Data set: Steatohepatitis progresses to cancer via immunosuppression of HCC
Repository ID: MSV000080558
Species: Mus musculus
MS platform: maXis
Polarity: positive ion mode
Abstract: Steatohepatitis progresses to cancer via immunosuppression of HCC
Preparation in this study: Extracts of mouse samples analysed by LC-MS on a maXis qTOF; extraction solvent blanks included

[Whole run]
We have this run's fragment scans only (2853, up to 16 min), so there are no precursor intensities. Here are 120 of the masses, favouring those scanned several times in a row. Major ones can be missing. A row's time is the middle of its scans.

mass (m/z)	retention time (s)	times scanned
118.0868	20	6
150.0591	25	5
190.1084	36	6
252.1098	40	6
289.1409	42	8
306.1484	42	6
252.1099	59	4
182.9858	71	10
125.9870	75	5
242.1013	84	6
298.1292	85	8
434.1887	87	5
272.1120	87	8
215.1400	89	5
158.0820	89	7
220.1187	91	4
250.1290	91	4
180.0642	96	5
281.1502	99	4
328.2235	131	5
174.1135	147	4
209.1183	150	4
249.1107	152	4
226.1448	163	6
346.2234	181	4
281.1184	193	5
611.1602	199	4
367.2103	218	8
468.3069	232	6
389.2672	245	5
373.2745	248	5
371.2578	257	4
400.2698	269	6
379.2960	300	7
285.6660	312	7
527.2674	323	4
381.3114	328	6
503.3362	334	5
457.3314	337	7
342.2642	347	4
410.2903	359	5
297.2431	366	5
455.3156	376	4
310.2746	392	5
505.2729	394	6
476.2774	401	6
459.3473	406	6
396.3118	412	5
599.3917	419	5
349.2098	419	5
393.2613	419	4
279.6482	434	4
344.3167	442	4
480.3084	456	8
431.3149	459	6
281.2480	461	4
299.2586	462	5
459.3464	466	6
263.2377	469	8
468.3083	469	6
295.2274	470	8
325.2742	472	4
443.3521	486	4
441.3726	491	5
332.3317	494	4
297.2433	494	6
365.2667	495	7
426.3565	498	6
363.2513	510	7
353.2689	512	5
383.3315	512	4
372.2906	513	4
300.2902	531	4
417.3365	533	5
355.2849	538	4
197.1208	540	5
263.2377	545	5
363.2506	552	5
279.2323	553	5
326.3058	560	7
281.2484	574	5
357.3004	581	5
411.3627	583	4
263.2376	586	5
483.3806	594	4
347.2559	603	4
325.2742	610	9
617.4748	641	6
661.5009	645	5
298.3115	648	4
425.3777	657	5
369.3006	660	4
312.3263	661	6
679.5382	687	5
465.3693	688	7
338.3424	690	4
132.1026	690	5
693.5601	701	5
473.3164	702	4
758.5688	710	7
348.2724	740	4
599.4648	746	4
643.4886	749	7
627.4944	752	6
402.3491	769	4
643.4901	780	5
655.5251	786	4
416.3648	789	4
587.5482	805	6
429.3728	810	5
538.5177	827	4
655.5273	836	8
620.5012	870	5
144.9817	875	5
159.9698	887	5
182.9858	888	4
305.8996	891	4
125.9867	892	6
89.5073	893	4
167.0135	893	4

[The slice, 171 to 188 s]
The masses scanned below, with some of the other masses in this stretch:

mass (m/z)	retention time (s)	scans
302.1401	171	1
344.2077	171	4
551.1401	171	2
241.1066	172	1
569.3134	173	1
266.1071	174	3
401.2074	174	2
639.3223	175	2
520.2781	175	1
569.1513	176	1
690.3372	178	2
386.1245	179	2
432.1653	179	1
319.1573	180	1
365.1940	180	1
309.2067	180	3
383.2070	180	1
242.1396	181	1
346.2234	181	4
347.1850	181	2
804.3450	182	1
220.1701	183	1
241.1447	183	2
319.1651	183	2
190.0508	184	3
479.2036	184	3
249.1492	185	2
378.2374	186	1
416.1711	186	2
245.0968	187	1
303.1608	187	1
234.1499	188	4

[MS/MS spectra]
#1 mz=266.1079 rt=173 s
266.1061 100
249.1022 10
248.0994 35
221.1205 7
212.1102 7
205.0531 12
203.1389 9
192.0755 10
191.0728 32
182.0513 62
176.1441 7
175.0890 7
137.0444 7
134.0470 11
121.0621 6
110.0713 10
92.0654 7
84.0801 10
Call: Tentative composition C11H16N5OS+. This spectrum alone may not be enough to confirm it.

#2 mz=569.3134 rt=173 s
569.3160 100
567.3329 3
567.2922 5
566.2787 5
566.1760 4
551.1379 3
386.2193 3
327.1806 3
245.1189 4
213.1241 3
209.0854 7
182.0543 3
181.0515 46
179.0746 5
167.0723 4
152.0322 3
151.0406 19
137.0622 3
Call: Tentative composition C24H50NaO13+. Another ion of the same compound would help confirm this.

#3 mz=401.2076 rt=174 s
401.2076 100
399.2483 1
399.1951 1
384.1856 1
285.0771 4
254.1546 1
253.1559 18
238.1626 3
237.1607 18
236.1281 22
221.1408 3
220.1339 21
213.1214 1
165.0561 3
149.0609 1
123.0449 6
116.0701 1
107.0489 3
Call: C22H29N2O5+; most likely C22H28N2O5 as [M+H]+. No structure assigned. Confidence 0.97.
Chance of each structure for C22H28N2O5 [M+H]+: O=C(CCc1ccc(O)cc1)NCCCCNC(=O)CCc1ccc(O)c(O)c1 (in silico) 22%; something else 78%
Peaks: 107.0489 C7H7O+; 116.0701 C5H10NO2+; 123.0449 C7H7O2+; 149.0609 C9H9O2+; 220.1339 C13H18NO2+; 236.1281 C13H18NO3+; 237.1607 C13H21N2O2+; 253.1559 C13H21N2O3+; 254.1546 C17H20NO+; 285.0771 C16H13O5+; 401.2076 C22H29N2O5+ precursor

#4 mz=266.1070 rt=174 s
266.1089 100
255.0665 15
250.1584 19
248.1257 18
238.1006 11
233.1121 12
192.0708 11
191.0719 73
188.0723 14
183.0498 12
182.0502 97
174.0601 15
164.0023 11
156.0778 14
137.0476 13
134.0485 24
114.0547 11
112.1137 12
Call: Tentative composition C11H16N5OS+.

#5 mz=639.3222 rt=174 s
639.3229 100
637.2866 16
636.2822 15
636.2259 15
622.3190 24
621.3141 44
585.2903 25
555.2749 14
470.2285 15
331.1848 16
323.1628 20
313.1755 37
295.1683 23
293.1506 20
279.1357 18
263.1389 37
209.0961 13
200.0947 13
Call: Precursor loses H2O to 621.3141, 3 H2O to 585.2903. Ranked ion formulas (unconfirmed): C34H47N4O6S+, score 0.09.

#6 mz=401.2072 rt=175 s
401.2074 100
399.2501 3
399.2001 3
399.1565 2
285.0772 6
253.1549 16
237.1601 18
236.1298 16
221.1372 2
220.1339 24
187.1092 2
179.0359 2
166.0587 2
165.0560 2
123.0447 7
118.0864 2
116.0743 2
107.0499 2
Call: C22H29N2O5+; most likely C22H28N2O5 as [M+H]+. No structure assigned. Confidence 0.94. Likely class: Phenols.
Chance of each structure for C22H28N2O5 [M+H]+: O=C(CCc1ccc(O)cc1)NCCCCNC(=O)CCc1ccc(O)c(O)c1 (in silico) 22%; something else 78%
Peaks: 107.0499 C7H7O+; 118.0864 C5H12NO2+; 123.0447 C7H7O2+; 165.0560 C9H9O3+; 187.1092 C8H15N2O3+; 220.1339 C13H18NO2+; 236.1298 C13H18NO3+; 237.1601 C13H21N2O2+; 253.1549 C13H21N2O3+; 285.0772 C16H13O5+; 401.2074 C22H29N2O5+ precursor

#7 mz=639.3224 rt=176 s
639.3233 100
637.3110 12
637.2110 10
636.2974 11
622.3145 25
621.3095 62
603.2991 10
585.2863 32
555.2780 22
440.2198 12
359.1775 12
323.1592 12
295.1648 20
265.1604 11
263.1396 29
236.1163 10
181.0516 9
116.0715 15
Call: Low-mass fragments fit 116.0715 C5H10NO2+.

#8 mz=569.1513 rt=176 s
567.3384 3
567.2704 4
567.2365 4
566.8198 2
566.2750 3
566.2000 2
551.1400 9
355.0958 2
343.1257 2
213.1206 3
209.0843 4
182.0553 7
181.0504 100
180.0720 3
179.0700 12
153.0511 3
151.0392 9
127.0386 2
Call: C25H29O15+; most likely C25H28O15 as [M+H]+. No structure assigned. Confidence 0.79.
Chance of each structure for C25H28O15 [M+H]+: Tarenninoside A, COc1cc(C(=O)OCC2OC(OC3OC=C(C(=O)O)C4CC=C(C(=O)O)C34)C(O)C(O)C2O)cc(OC)c1O 10%; something else 90%
Peaks: 151.0392 C8H7O3+; 179.0700 C10H11O3+; 181.0504 C9H9O4+; 551.1400 C25H27O14+

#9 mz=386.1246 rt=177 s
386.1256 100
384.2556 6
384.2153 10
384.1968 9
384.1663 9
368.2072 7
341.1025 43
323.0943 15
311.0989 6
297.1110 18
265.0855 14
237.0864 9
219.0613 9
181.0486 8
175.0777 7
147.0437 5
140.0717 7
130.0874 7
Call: Precursor loses CH3NO to 341.1025. Low-mass fragments fit 140.0717 C7H10NO2+, 130.0874 C6H12NO2+.

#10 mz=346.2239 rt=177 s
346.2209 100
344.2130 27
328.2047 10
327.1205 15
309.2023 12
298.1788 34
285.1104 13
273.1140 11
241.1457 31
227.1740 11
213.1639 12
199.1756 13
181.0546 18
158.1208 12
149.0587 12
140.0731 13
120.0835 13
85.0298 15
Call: Tentative composition C17H32NO6+. This spectrum alone may not be enough to confirm it.

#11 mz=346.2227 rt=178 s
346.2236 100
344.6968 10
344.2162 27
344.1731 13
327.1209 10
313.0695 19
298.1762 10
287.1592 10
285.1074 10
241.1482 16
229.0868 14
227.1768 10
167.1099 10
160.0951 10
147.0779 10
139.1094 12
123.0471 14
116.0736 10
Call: Tentative composition C17H32NO6+. This spectrum alone may not be enough to confirm it. Some main peaks are unassigned, so the spectrum may be mixed.

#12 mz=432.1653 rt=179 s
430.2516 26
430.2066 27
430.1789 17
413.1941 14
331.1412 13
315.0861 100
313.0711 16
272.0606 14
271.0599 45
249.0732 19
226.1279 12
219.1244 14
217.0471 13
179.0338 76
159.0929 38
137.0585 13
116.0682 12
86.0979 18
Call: Tentative composition C22H26NO8+.

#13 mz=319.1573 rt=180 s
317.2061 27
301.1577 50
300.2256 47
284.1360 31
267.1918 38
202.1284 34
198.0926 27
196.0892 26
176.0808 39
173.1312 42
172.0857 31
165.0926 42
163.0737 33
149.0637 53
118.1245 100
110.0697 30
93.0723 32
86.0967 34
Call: Low-mass fragments fit 86.0967 C5H12N+.

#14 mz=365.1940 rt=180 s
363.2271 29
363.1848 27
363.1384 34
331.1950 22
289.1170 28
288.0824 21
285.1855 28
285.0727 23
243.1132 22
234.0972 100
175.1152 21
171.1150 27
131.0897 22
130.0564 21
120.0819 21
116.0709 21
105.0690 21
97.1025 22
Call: Low-mass fragments fit 120.0819 C8H10N+, 116.0709 C5H10NO2+.

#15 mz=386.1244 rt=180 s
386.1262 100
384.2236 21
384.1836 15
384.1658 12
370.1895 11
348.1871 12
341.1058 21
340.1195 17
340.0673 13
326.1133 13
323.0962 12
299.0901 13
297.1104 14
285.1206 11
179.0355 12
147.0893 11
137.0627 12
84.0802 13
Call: Tentative composition C20H20NO7+.

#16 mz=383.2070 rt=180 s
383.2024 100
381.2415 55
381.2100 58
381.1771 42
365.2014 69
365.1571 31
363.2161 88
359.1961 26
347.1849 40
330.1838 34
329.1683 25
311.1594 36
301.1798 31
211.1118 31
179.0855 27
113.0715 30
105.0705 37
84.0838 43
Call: Precursor loses 2 H2O to 347.1849. Low-mass fragments fit 113.0715 C5H9N2O+, 105.0705 C8H9+.

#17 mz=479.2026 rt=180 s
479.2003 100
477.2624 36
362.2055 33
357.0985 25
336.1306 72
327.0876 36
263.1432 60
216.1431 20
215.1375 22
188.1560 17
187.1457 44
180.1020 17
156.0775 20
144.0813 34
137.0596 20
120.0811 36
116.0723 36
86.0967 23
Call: Low-mass fragments fit 144.0813 C10H10N+, 120.0811 C8H10N+, 86.0967 C5H12N+.

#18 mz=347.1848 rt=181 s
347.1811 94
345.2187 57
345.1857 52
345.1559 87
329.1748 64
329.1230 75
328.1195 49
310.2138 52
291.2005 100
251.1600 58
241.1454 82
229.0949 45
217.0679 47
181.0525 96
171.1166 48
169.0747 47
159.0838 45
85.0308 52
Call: Tentative composition C20H27O5+. Some main peaks are unassigned, so the spectrum may be mixed.

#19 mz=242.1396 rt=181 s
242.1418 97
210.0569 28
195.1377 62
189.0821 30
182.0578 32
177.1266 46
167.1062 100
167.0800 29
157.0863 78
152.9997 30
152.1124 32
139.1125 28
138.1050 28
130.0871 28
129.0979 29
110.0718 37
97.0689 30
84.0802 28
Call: Tentative composition C12H20NO4+.

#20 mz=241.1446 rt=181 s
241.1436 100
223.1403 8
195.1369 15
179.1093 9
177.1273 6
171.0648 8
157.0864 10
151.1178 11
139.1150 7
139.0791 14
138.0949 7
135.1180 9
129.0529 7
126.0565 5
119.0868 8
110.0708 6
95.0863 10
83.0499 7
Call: Precursor loses C6H10O4 to 95.0863. Low-mass fragments fit 157.0864 C8H13O3+, 135.1180 C10H15+, 110.0708 C5H8N3+, 95.0863 C7H11+, 83.0499 C5H7O+.

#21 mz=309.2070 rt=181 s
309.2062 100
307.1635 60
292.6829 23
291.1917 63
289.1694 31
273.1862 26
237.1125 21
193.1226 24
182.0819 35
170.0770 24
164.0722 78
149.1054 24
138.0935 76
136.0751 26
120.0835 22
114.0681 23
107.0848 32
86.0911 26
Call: Tentative composition C18H29O4+. Some main peaks are unassigned, so the spectrum may be mixed.

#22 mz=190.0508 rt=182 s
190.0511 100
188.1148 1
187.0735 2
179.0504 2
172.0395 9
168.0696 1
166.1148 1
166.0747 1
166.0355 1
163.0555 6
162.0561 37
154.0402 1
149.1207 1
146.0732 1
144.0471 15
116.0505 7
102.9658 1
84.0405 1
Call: C10H8NO3+; most likely C10H7NO3 as [M+H]+. No structure assigned. This scan alone may not settle the call. Confidence 0.92.
Chance of each structure for C10H7NO3 [M+H]+: Kynurenic acid, O=C(O)c1cc(=O)c2ccccc2[nH]1 28%; 8-hydroxy-2-quinolinecarboxylic acid, O=C(O)c1ccc2cccc(O)c2n1 8%; something else 64%
Peaks: 116.0505 C8H6N+; 162.0561 C9H8NO2+; 172.0395 C10H6NO2+; 190.0511 C10H8NO3+ precursor

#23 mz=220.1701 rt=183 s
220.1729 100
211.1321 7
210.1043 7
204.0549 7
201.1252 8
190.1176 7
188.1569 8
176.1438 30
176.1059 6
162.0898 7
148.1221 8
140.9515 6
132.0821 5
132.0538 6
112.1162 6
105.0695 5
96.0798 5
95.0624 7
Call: Low-mass fragments fit 105.0695 C8H9+. Ranked ion formulas (unconfirmed): C14H22NO+, score 0.10.

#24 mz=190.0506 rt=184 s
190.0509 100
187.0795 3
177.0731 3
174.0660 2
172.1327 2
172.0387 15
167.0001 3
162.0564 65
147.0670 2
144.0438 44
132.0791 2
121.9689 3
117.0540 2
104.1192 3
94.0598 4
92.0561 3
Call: Ion formula C10H8NO3+; adduct and structure open. This scan alone may not settle the call.

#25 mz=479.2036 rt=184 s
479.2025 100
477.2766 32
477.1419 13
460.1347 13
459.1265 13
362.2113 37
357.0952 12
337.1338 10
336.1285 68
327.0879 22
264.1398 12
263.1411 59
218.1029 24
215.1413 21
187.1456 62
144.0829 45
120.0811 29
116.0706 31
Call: Low-mass fragments fit 120.0811 C8H10N+, 116.0706 C5H10NO2+.

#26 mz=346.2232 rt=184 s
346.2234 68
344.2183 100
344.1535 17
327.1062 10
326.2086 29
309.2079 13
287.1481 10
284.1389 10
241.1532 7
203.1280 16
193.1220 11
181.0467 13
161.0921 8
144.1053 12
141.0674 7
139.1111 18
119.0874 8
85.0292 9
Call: Low-mass fragments fit 85.0292 C4H5O2+.

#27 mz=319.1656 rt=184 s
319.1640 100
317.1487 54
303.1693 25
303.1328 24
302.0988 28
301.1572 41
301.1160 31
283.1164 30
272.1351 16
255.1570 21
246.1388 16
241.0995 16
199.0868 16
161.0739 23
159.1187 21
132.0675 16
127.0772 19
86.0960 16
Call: C17H23N2O4+; most likely C17H22N2O4 as [M+H]+. No structure assigned.

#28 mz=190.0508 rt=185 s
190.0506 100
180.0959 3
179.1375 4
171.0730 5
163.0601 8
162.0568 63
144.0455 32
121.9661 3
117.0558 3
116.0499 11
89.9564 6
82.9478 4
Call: Tentative composition C10H8NO3+. This scan alone may not settle the call.

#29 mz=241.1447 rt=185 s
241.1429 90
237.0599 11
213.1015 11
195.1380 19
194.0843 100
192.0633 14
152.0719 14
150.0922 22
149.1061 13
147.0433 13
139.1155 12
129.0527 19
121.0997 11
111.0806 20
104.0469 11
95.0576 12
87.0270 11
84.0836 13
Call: Tentative composition C13H21O4+. This scan alone may not settle the call. Some main peaks are unassigned, so the spectrum may be mixed.

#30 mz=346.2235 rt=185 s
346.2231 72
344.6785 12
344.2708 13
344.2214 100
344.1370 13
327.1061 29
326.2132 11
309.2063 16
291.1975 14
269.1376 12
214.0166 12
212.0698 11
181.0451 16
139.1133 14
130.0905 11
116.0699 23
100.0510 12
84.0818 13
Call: Low-mass fragments fit 116.0699 C5H10NO2+, 84.0818 C5H10N+.

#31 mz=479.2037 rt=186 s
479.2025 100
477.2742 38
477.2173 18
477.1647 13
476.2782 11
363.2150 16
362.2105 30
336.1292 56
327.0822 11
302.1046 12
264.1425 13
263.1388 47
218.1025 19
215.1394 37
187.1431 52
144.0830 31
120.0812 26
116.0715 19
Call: Low-mass fragments fit 120.0812 C8H10N+, 116.0715 C5H10NO2+.

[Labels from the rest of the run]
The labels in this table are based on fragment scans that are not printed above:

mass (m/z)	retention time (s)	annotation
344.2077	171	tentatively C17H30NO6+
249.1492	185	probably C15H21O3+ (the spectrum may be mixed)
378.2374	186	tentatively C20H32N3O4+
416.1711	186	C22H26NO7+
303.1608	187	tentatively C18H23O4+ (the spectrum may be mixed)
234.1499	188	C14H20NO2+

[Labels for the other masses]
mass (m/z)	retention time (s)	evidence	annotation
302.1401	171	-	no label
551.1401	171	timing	probably [M+H-H2O]+ of the molecule that gives 569.1513 (C25H28O15)
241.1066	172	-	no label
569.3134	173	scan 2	tentatively C24H50NaO13+
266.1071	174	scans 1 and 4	tentatively C11H16N5OS+
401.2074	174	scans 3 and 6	probably C22H28N2O5 [M+H]+
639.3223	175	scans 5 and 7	no label
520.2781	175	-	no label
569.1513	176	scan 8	probably C25H28O15 [M+H]+
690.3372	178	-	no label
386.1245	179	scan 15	tentatively C20H20NO7+
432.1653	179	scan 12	tentatively C22H26NO8+
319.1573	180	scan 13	no label
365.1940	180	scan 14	no label
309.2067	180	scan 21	tentatively C18H29O4+ (the spectrum may be mixed)
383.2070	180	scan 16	no label
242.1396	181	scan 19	tentatively C12H20NO4+
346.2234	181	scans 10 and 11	tentatively C17H32NO6+
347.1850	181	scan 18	tentatively C20H27O5+ (the spectrum may be mixed)
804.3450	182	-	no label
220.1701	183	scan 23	no label
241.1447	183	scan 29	tentatively C13H21O4+ (the spectrum may be mixed)
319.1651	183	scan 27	probably C17H22N2O4 [M+H]+
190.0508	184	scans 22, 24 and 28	probably C10H7NO3 [M+H]+
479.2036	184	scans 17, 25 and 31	no label
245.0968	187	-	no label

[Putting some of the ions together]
- At 176 s, 2 masses probably come from one molecule, C25H28O15: 569.1513 [M+H]+ and 551.1401 [M+H-H2O]+.